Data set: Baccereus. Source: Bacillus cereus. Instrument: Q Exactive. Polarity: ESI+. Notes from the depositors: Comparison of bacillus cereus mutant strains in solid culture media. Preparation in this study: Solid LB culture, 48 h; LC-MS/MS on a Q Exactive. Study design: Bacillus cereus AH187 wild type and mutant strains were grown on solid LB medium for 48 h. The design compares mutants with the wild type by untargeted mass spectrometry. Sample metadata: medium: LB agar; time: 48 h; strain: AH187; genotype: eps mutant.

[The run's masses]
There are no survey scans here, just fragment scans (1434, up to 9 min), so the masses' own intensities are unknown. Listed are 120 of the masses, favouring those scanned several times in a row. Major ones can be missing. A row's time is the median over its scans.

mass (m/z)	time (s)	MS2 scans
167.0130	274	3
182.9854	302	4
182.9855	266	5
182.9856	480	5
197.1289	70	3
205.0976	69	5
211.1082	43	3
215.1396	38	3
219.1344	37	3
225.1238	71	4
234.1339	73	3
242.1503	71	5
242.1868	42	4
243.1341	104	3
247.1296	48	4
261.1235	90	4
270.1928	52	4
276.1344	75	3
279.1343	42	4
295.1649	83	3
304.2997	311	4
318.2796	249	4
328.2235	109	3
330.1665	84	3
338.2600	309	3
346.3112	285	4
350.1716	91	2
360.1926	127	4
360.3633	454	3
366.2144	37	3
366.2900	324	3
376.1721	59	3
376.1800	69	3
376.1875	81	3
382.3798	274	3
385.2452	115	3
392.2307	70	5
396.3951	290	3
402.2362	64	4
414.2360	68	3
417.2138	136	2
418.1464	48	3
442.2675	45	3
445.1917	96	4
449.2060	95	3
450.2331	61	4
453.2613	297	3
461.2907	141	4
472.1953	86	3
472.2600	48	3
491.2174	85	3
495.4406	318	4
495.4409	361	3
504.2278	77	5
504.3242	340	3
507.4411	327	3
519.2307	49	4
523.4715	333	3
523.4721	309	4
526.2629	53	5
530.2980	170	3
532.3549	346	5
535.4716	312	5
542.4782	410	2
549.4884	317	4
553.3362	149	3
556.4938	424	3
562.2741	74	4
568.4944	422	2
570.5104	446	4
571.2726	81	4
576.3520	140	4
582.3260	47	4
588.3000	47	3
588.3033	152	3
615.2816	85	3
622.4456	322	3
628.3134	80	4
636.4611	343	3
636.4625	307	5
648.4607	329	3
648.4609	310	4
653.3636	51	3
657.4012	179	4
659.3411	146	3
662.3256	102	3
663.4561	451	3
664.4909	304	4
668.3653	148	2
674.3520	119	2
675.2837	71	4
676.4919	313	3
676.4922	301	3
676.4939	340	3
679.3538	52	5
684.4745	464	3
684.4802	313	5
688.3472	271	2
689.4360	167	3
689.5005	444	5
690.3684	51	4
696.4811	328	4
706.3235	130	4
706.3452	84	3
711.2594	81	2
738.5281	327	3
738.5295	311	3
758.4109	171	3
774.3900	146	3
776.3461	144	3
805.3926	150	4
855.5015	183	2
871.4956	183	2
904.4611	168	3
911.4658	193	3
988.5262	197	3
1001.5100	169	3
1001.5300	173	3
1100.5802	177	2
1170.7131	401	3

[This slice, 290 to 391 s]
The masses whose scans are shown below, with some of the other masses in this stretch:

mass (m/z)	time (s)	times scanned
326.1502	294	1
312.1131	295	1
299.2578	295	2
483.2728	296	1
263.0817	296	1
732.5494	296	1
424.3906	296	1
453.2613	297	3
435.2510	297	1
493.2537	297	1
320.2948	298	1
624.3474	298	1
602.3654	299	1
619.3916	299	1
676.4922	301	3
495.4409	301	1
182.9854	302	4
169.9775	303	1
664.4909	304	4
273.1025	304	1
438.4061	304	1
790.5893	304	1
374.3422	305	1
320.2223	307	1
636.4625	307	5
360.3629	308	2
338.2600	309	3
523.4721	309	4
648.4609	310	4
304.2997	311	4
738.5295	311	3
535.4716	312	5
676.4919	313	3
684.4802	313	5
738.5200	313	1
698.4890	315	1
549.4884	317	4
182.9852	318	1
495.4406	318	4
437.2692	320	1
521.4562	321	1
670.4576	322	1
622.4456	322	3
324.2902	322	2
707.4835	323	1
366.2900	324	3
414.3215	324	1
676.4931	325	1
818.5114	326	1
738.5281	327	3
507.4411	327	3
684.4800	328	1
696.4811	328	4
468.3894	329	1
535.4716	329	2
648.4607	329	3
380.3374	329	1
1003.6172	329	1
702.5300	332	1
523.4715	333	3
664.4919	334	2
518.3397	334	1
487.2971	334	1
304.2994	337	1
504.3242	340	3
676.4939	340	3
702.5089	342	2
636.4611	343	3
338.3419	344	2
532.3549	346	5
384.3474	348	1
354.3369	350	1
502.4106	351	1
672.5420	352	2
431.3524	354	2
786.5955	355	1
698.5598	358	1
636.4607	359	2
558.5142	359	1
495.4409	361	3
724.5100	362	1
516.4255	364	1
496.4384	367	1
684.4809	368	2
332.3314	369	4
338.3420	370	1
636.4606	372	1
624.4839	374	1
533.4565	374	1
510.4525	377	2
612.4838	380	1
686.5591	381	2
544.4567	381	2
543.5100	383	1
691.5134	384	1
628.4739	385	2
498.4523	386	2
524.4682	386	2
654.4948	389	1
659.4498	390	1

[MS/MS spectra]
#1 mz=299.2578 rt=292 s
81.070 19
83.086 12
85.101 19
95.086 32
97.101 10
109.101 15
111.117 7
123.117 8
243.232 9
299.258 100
A weak lead: MG 15:0, C18H36O4, [M+H-H2O]+.
Assigned peaks: 81.070 = C6H9+; 83.086 = C6H11+; 85.101 = C6H13+; 95.086 = C7H11+; 97.101 = C7H13+; 109.101 = C8H13+; 111.117 = C8H15+; 123.117 = C9H15+; 243.232 = C15H31O2+ loss of C3H4O; 299.258 = precursor

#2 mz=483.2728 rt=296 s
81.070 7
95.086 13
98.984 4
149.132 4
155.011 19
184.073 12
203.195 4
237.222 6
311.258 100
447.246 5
C22H44O9P+; most likely C22H43O9P as [M+H]+. No structure assigned. Likely class: Glycerophospholipids.
Assigned peaks: 81.070 = C6H9+; 95.086 = C7H11+; 149.132 = C11H17+; 155.011 = C3H8O5P+; 237.222 = C16H29O+; 311.258 = C19H35O3+

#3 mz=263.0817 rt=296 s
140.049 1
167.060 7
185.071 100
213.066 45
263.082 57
The ion is C16H11N2O2+.

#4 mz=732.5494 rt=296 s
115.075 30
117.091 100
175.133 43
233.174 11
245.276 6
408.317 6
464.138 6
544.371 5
Likely PPG (12), CC(O)COC(C)COC(C)COC(C)COC(C)COC(C)COC(C)COC(C)COC(C)COC(C)COC(C)COC(C)CO (C36H74O13, [M+NH4]+). Likely class: Organooxygen compounds.
Candidates for C36H74O13 [M+NH4]+, with the chance of each: PPG (12), CC(O)COC(C)COC(C)COC(C)COC(C)COC(C)COC(C)COC(C)COC(C)COC(C)COC(C)COC(C)CO 87%; something else 13%
Assigned peaks: 115.075 = C6H11O2+; 117.091 = C6H13O2+; 175.133 = C9H19O3+; 233.174 = C12H25O4+; 544.371 = C25H54NO11+

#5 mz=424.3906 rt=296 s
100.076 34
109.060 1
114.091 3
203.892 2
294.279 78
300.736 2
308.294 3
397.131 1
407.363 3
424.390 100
C25H50N3O2+; most likely C25H49N3O2 as [M+H]+. No structure assigned.
Candidates for C25H49N3O2 [M+H]+, with the chance of each: CCCCCCC=CCCCCCCCC(=O)NCCCCNCCCNC(C)=O (in silico) 15%; something else 85%
Assigned peaks: 100.076 = C5H10NO+; 114.091 = C6H12NO+; 294.279 = C19H36NO+; 424.390 = precursor

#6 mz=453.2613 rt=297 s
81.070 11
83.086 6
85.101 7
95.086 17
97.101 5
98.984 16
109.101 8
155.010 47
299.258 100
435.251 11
Ion formula probably C21H42O8P+. Likely class: Glycerophospholipids.
Assigned peaks: 81.070 = C6H9+; 83.086 = C6H11+; 85.101 = C6H13+; 95.086 = C7H11+; 97.101 = C7H13+; 98.984 = H4O4P+; 109.101 = C8H13+; 155.010 = C3H8O5P+; 299.258 = C18H35O3+; 435.251 = C21H40O7P+ loss of H2O

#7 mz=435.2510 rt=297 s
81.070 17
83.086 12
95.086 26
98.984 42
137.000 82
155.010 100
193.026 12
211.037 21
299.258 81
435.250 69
A weak lead: LPG 15:0, C21H43O9P, [M+H-2H2O]+.
Assigned peaks: 81.070 = C6H9+; 83.086 = C6H11+; 95.086 = C7H11+; 98.984 = H4O4P+; 137.000 = C3H6O4P+; 155.010 = C3H8O5P+; 193.026 = C6H10O5P+; 211.037 = C6H12O6P+; 299.258 = C18H35O3+; 435.250 = precursor

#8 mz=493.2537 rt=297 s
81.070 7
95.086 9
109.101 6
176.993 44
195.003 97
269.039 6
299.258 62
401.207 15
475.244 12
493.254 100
[M+Na]+ of LPG 15:0, C21H43O9P.
Assigned peaks: 81.070 = C6H9+; 95.086 = C7H11+; 109.101 = C8H13+; 176.993 = C3H7NaO5P+; 195.003 = C3H9NaO6P+; 269.039 = C6H15NaO8P+; 299.258 = C18H35O3+; 401.207 = C18H35NaO6P+ loss of C3H8O3; 475.244 = C21H41NaO8P+ loss of H2O; 493.254 = precursor

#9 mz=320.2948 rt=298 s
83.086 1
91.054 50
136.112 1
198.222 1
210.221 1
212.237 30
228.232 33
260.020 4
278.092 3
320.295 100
C21H38NO+; most likely C21H38NO as [M]+. No structure assigned. Likely class: Benzene and substituted derivatives.
Assigned peaks: 91.054 = C7H7+; 212.237 = C14H30N+; 228.232 = C14H30NO+ loss of C7H8; 320.295 = precursor

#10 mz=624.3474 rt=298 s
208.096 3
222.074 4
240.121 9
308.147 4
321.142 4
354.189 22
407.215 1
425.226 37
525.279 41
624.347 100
C29H51N3NaO10+; most likely C29H51N3O10 as [M+Na]+. No structure assigned. Likely class: Peptidomimetics.
Assigned peaks: 208.096 = C9H15NNaO3+; 222.074 = C9H13NNaO4+; 240.121 = C10H19NNaO4+; 321.142 = C14H22N2NaO5+; 425.226 = C19H34N2NaO7+; 624.347 = precursor

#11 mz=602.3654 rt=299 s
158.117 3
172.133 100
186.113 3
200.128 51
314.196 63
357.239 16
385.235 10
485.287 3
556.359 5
Appears at about the same time as scan 10, and together they fit one molecule, C29H51N3O10, as [M+Na]+ there and [M+H]+ here. The ion is then C29H52N3O10+.
Assigned peaks: 172.133 = C9H18NO2+; 200.128 = C10H18NO3+; 314.196 = C16H28NO5+; 357.239 = C18H33N2O5+; 385.235 = C19H33N2O6+; 556.359 = C28H50N3O8+ loss of CH2O2

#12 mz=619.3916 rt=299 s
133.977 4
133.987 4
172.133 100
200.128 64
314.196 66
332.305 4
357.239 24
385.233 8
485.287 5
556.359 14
Elutes with scan 10, and the two masses fit one molecule, C29H51N3O10, as [M+Na]+ there and [M+NH4]+ here. That would make the ion C29H55N4O10+.
Assigned peaks: 172.133 = C9H18NO2+; 200.128 = C10H18NO3+; 314.196 = C16H28NO5+; 357.239 = C18H33N2O5+; 385.233 = C19H33N2O6+; 485.287 = C24H41N2O8+; 556.359 = C28H50N3O8+ loss of CH5NO2

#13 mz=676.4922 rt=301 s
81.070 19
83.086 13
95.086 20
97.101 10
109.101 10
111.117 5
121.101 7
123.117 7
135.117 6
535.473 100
phosphatidylethanolamine; PE 31:1; C36H70NO8P; [M+H]+.
Assigned peaks: 81.070 = C6H9+; 83.086 = C6H11+; 95.086 = C7H11+; 97.101 = C7H13+; 109.101 = C8H13+; 111.117 = C8H15+; 121.101 = C9H13+; 123.117 = C9H15+; 135.117 = C10H15+; 535.473 = C34H63O4+

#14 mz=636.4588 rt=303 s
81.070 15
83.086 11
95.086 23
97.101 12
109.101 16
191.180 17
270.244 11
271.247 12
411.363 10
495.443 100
Level 3: PE 28:0 | C33H66NO8P | [M+H]+. Sum composition; the individual chains are not resolved.
Assigned peaks: 81.070 = C6H9+; 83.086 = C6H11+; 95.086 = C7H11+; 97.101 = C7H13+; 109.101 = C8H13+; 191.180 = C14H23+; 270.244 = C16H32NO2+; 495.443 = C31H59O4+

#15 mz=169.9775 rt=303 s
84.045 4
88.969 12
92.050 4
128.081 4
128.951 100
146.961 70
Reads as inorganic or metal-containing ion.

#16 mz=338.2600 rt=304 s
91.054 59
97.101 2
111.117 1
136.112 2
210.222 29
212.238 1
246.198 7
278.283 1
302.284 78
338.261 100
The ion is C21H37ClN+. Likely class: Benzene and substituted derivatives.
Assigned peaks: 91.054 = C7H7+; 210.222 = C14H28N+; 246.198 = C14H29ClN+ loss of C7H8; 302.284 = C21H36N+ loss of HCl; 338.261 = precursor

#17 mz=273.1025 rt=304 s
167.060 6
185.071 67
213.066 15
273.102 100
Likely phenyl(9H-pyrido[3,4-b]indol-1-yl)methanone, O=C(c1ccccc1)c1nccc2c1[nH]c1ccccc12 (C18H12N2O, [M+H]+).
Candidates for C18H12N2O [M+H]+, with the chance of each: phenyl(9H-pyrido[3,4-b]indol-1-yl)methanone, O=C(c1ccccc1)c1nccc2c1[nH]c1ccccc12 70%; something else 30%
Assigned peaks: 167.060 = C11H7N2+ (*c1nccc2c1[nH]c1ccccc12); 185.071 = C11H9N2O+ loss of C7H4; 273.102 = precursor

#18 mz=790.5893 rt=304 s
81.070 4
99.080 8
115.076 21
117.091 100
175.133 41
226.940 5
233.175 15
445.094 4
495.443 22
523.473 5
Likely CC(O)COC(C)COC(C)COC(C)COC(C)COC(C)COC(C)COC(C)COC(C)COC(C)COC(C)COC(C)COC(C)CO (C39H80O14, [M+NH4]+). Likely class: Organooxygen compounds.
Candidates for C39H80O14 [M+NH4]+, with the chance of each: CC(O)COC(C)COC(C)COC(C)COC(C)COC(C)COC(C)COC(C)COC(C)COC(C)COC(C)COC(C)COC(C)CO 74%; something else 26%
Assigned peaks: 99.080 = C6H11O+; 115.076 = C6H11O2+; 117.091 = C6H13O2+; 175.133 = C9H19O3+; 233.175 = C12H25O4+

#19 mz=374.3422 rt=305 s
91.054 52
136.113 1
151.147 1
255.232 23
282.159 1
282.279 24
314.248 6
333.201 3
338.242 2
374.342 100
The ion is C25H44NO+.
Candidates, with the chance of each: benzyl-hexadecanoyl-dimethylazanium, CCCCCCCCCCCCCCCC(=O)[N+](C)(C)Cc1ccccc1 as [M]+ 17%; n-benzyloctadecanamide, CCCCCCCCCCCCCCCCCC(=O)NCc1ccccc1 as [M+H]+ 5%; CC(=O)CCCCCCCCCCCCCC[N+](C)(C)Cc1ccccc1 as [M]+ (in silico) 3%; something else 75%
Assigned peaks: 91.054 = C7H7+; 282.279 = C18H36NO+ loss of C7H8; 374.342 = precursor

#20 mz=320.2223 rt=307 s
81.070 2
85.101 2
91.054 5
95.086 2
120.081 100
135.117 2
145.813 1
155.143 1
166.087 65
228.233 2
Level 2: Phe-C10:0 | C19H29NO3 | [M+H]+ | CCCCCCCCCC(=O)NC(Cc1ccccc1)C(=O)O Stereochemistry is not determined.
Assigned peaks: 81.070 = C6H9+; 85.101 = C6H13+; 95.086 = C7H11+; 120.081 = C8H10N+ phenylalanine immonium; 155.143 = C10H19O+ (*C(=O)CCCCCCCCC); 166.087 = C9H12NO2+ (*NC(Cc1ccccc1)C(=O)O)

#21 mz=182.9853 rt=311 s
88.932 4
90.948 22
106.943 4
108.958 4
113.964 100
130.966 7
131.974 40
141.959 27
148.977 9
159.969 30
Reads as inorganic or metal-containing ion.

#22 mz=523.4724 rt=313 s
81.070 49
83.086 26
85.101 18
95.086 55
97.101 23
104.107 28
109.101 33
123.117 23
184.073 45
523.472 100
By mass alone: 123.117 C9H15+, 109.101 C8H13+, 104.107 C5H14NO+, 97.101 C7H13+, 95.086 C7H11+, 85.101 C6H13+, 83.086 C6H11+, 81.070 C6H9+. Often a marker: 104.107 (choline); isomers are possible. No confident formula. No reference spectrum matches.

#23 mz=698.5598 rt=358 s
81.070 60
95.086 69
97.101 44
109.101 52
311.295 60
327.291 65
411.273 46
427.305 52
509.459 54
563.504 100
By mass alone: 109.101 C8H13+, 97.101 C7H13+, 95.086 C7H11+, 81.070 C6H9+. Tentative formulas, best first: C40H76NO8+, score 0.33. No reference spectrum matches.

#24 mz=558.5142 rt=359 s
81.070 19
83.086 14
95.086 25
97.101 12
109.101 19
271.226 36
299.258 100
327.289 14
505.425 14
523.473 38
By mass alone: 109.101 C8H13+, 97.101 C7H13+, 95.086 C7H11+, 83.086 C6H11+, 81.070 C6H9+. No confident formula. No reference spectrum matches.

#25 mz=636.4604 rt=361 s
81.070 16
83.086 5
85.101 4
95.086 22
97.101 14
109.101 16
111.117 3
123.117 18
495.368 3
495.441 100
PE 28:0, C33H66NO8P, [M+H]+; phosphatidylethanolamine by its class-specific fragments. Sum composition; the individual chains are not resolved.
Assigned peaks: 81.070 = C6H9+; 83.086 = C6H11+; 85.101 = C6H13+; 95.086 = C7H11+; 97.101 = C7H13+; 109.101 = C8H13+; 123.117 = C9H15+; 495.441 = C31H59O4+

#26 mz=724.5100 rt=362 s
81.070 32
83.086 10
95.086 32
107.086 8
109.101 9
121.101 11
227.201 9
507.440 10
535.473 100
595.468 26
Level 3: PG 31:1 | C37H71O10P | [M+NH4]+.
Assigned peaks: 81.070 = C6H9+; 83.086 = C6H11+; 95.086 = C7H11+; 107.086 = C8H11+; 109.101 = C8H13+; 121.101 = C9H13+; 227.201 = C14H27O2+; 507.440 = C32H59O4+; 535.473 = C34H63O4+; 595.468 = C32H68O7P+

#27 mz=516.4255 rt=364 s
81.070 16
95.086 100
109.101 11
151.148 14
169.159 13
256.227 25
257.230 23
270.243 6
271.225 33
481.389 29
Ion formula probably C29H58NO6+.
Assigned peaks: 81.070 = C6H9+; 95.086 = C7H11+; 109.101 = C8H13+; 151.148 = C11H19+; 169.159 = C11H21O+; 256.227 = C15H30NO2+; 270.243 = C16H32NO2+; 481.389 = C29H53O5+ loss of H2O + NH3

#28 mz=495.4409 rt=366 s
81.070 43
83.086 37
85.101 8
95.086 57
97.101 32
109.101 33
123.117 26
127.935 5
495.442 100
Ion formula probably C31H59O4+.
Assigned peaks: 81.070 = C6H9+; 83.086 = C6H11+; 85.101 = C6H13+; 95.086 = C7H11+; 97.101 = C7H13+; 109.101 = C8H13+; 123.117 = C9H15+; 495.442 = precursor

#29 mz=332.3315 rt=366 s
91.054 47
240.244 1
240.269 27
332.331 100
[M]+ of C23H42N: Benzyl-dimethyl-tetradecylammonium, CCCCCCCCCCCCCC[N+](C)(C)Cc1ccccc1, or an isomer much like it. Likely class: Benzene and substituted derivatives.
Candidates for C23H42N [M]+, with the chance of each: Benzyl-dimethyl-tetradecylammonium, CCCCCCCCCCCCCC[N+](C)(C)Cc1ccccc1 49%; something else 51%
Assigned peaks: 91.054 = C7H7+; 240.269 = C16H34N+ loss of C7H8; 332.331 = precursor

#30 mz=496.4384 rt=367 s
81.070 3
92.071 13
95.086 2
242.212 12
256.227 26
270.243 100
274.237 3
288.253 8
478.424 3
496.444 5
Tentative formulas, best first: C30H58NO4+, score 0.64. If right, neutral C30H57NO4, [M+H]+. Assuming C30H58NO4+: assigned ions: 288.253 C16H34NO3+, 270.243 C16H32NO2+, 256.227 C15H30NO2+, 242.212 C14H28NO2+, 92.071 C3H10NO2+. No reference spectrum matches.

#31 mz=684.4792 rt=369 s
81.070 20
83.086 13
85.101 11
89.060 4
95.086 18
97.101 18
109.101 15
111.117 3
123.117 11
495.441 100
Level 3: PG 28:0 | C34H67O10P | [M+NH4]+. Only the total of carbons and double bonds is known.
Assigned peaks: 81.070 = C6H9+; 83.086 = C6H11+; 85.101 = C6H13+; 95.086 = C7H11+; 97.101 = C7H13+; 109.101 = C8H13+; 123.117 = C9H15+; 495.441 = C31H59O4+

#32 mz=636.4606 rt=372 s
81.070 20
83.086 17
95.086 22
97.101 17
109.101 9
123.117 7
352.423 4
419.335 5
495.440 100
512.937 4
Lipid: PE 28:0 (C33H66NO8P, [M+H]+).
Assigned peaks: 81.070 = C6H9+; 83.086 = C6H11+; 95.086 = C7H11+; 97.101 = C7H13+; 109.101 = C8H13+; 123.117 = C9H15+; 495.440 = C31H59O4+

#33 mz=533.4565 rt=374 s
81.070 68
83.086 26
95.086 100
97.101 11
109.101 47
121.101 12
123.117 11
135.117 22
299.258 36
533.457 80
Ion formula probably C34H61O4+.
Assigned peaks: 81.070 = C6H9+; 83.086 = C6H11+; 95.086 = C7H11+; 97.101 = C7H13+; 109.101 = C8H13+; 121.101 = C9H13+; 123.117 = C9H15+; 135.117 = C10H15+; 299.258 = C18H35O3+; 533.457 = precursor

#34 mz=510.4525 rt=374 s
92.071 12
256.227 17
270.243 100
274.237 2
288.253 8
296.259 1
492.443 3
Ion formula probably C31H60NO4+.
Assigned peaks: 92.071 = C3H10NO2+; 256.227 = C15H30NO2+; 270.243 = C16H32NO2+; 288.253 = C16H34NO3+

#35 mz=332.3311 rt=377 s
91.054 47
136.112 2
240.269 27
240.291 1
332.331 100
[M]+ of C23H42N: Benzyl-dimethyl-tetradecylammonium, CCCCCCCCCCCCCC[N+](C)(C)Cc1ccccc1, or an isomer much like it. Likely class: Benzene and substituted derivatives.
Candidates for C23H42N [M]+, with the chance of each: Benzyl-dimethyl-tetradecylammonium, CCCCCCCCCCCCCC[N+](C)(C)Cc1ccccc1 48%; something else 52%
Assigned peaks: 91.054 = C7H7+; 240.269 = C16H34N+ loss of C7H8; 332.331 = precursor

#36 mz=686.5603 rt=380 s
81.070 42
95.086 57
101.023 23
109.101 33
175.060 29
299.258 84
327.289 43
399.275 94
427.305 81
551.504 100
C39H76NO8+; most likely C39H72O8 as [M+NH4]+. No structure assigned. Likely class: Glycerolipids.
Assigned peaks: 81.070 = C6H9+; 95.086 = C7H11+; 101.023 = C4H5O3+; 109.101 = C8H13+; 175.060 = C7H11O5+; 299.258 = C18H35O3+; 327.289 = C20H39O3+; 399.275 = C22H39O6+; 427.305 = C24H43O6+; 551.504 = C35H67O4+

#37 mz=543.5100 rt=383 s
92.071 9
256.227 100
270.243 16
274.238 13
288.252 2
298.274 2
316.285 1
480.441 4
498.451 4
Ion formula probably C32H67N2O4+.
Assigned peaks: 92.071 = C3H10NO2+; 256.227 = C15H30NO2+; 270.243 = C16H32NO2+; 274.238 = C15H32NO3+; 480.441 = C30H58NO3+

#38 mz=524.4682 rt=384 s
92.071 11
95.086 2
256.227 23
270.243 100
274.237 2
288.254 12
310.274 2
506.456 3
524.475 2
C32H62NO4+; most likely C32H61NO4 as [M+H]+. No structure assigned.
Assigned peaks: 92.071 = C3H10NO2+; 256.227 = C15H30NO2+; 270.243 = C16H32NO2+; 288.254 = C16H34NO3+

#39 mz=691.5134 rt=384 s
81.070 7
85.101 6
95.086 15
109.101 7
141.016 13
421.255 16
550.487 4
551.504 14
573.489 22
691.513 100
Comes out with scan 36, and the two masses fit one molecule, C39H72O8, as [M+NH4]+ there and [M+Na]+ here. The ion is then C39H72NaO8+.
Assigned peaks: 81.070 = C6H9+; 85.101 = C6H13+; 95.086 = C7H11+; 109.101 = C8H13+; 141.016 = C4H6NaO4+; 421.255 = C22H38NaO6+; 691.513 = precursor

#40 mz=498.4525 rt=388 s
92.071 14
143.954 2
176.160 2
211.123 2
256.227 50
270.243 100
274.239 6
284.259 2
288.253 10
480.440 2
The ion is C30H60NO4+. Likely class: Fatty Acyls.
Assigned peaks: 92.071 = C3H10NO2+; 256.227 = C15H30NO2+; 270.243 = C16H32NO2+; 274.239 = C15H32NO3+; 288.253 = C16H34NO3+

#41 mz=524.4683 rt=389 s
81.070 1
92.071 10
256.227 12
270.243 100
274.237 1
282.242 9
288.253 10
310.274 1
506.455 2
C32H62NO4+; most likely C32H61NO4 as [M+H]+. No structure assigned.
Assigned peaks: 92.071 = C3H10NO2+; 256.227 = C15H30NO2+; 270.243 = C16H32NO2+; 282.242 = C17H32NO2+; 288.253 = C16H34NO3+

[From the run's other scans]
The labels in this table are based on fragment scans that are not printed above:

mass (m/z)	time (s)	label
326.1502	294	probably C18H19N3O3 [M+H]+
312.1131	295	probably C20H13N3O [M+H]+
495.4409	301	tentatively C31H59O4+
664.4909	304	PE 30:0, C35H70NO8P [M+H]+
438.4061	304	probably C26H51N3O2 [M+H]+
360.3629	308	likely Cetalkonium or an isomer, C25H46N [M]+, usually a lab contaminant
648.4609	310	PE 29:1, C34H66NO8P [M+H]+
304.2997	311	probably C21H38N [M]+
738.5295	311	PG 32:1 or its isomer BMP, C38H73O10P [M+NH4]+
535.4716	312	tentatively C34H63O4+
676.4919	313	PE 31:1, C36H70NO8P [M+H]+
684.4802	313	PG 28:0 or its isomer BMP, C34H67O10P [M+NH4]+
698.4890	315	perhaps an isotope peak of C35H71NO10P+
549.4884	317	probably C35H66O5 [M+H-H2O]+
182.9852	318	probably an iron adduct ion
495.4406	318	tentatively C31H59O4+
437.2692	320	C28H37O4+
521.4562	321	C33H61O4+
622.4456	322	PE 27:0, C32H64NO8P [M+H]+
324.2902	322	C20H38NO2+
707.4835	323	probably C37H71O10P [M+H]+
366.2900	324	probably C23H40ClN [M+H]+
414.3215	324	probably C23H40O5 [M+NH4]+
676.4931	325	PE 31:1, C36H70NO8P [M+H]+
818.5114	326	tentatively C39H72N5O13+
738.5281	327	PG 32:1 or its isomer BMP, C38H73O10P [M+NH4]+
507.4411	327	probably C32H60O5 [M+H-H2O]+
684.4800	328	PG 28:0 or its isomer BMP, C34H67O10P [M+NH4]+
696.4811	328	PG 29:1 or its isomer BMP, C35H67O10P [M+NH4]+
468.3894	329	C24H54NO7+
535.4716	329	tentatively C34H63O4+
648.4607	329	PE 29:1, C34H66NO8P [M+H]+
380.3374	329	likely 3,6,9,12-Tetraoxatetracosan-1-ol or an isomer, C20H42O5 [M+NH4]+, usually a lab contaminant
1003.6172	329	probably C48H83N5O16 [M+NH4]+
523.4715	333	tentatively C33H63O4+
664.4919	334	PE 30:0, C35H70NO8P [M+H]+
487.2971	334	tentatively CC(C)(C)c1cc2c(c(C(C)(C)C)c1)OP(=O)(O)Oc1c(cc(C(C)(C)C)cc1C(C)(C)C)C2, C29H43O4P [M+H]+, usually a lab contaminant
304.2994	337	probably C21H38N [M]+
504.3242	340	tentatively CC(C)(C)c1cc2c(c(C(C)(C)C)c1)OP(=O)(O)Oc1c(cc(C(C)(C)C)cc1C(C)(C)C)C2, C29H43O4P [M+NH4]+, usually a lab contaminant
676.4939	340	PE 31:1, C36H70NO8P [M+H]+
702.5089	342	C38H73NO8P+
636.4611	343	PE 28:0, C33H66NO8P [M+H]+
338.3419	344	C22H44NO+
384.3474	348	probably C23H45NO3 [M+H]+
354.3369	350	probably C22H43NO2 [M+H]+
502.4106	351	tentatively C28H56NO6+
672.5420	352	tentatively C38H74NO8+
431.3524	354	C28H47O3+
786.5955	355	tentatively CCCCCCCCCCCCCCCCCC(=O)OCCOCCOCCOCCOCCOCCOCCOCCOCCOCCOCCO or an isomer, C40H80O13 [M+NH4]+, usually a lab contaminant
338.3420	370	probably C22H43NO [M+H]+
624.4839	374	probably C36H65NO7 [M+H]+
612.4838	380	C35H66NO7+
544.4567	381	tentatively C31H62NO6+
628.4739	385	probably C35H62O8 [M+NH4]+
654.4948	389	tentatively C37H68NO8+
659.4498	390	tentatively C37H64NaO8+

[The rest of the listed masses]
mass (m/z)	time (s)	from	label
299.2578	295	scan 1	tentatively MG 15:0, C18H36O4 [M+H-H2O]+
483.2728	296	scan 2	probably C22H43O9P [M+H]+
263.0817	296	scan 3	probably C16H11N2O2+
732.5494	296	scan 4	likely PPG (12), C36H74O13 [M+NH4]+, usually a lab contaminant
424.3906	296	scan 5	probably C25H49N3O2 [M+H]+
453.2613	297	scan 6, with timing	probably [M+H-H2O]+ of the molecule that gives 435.2510 (tentatively LPG 15:0)
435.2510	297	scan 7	tentatively LPG 15:0, C21H43O9P [M+H-2H2O]+
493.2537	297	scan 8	LPG 15:0, C21H43O9P [M+Na]+
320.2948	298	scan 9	probably C21H38NO [M]+
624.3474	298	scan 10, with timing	probably [M+Na]+ of the molecule that gives 619.3916 (C29H51N3O10)
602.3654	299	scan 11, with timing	probably [M+H]+ of the molecule that gives 619.3916 (C29H51N3O10)
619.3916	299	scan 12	probably C29H51N3O10 [M+NH4]+
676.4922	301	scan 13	PE 31:1, C36H70NO8P [M+H]+
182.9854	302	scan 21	probably an inorganic or metal-containing ion
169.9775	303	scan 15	probably an inorganic or metal-containing ion
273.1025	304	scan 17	likely phenyl(9H-pyrido[3,4-b]indol-1-yl)methanone, C18H12N2O [M+H]+
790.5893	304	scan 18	likely CC(O)COC(C)COC(C)COC(C)COC(C)COC(C)COC(C)COC(C)COC(C)COC(C)COC(C)COC(C)COC(C)CO, C39H80O14 [M+NH4]+, usually a lab contaminant
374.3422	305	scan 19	C25H44NO+
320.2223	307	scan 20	putatively Phe-C10:0, C19H29NO3 [M+H]+
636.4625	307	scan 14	PE 28:0, C33H66NO8P [M+H]+
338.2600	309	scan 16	C21H37ClN+
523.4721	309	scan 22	unknown
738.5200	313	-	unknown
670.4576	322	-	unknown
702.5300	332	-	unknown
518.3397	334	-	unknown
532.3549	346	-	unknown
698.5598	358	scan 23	unknown
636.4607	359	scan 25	PE 28:0, C33H66NO8P [M+H]+
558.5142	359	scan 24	unknown
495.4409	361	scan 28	tentatively C31H59O4+
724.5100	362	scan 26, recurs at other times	PG 31:1 or its isomer BMP, C37H71O10P [M+NH4]+ (perhaps background, or a peak's tail)
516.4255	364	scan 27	tentatively C29H58NO6+
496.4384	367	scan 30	unknown
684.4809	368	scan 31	PG 28:0 or its isomer BMP, C34H67O10P [M+NH4]+
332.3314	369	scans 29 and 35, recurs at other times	Benzyl-dimethyl-tetradecylammonium or an isomer, C23H42N [M]+, usually a lab contaminant (perhaps background, or a peak's tail)
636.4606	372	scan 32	PE 28:0, C33H66NO8P [M+H]+
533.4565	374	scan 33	tentatively C34H61O4+
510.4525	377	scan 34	tentatively C31H60NO4+
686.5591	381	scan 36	probably C39H72O8 [M+NH4]+
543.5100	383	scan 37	tentatively C32H67N2O4+
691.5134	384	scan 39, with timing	probably [M+Na]+ of the molecule that gives 686.5591 (C39H72O8)
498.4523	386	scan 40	C30H60NO4+
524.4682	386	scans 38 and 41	probably C32H61NO4 [M+H]+

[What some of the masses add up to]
- At 297 s, 2 masses probably come from one molecule, tentatively LPG 15:0 (C21H43O9P): 435.2510 [M+H-2H2O]+ and 453.2613 [M+H-H2O]+.
- At 299 s, 3 masses probably come from one molecule, C29H51N3O10: 619.3916 [M+NH4]+, 602.3654 [M+H]+ and 624.3474 [M+Na]+.
- At 381 s, 2 masses probably come from one molecule, C39H72O8: 686.5591 [M+NH4]+ and 691.5134 [M+Na]+.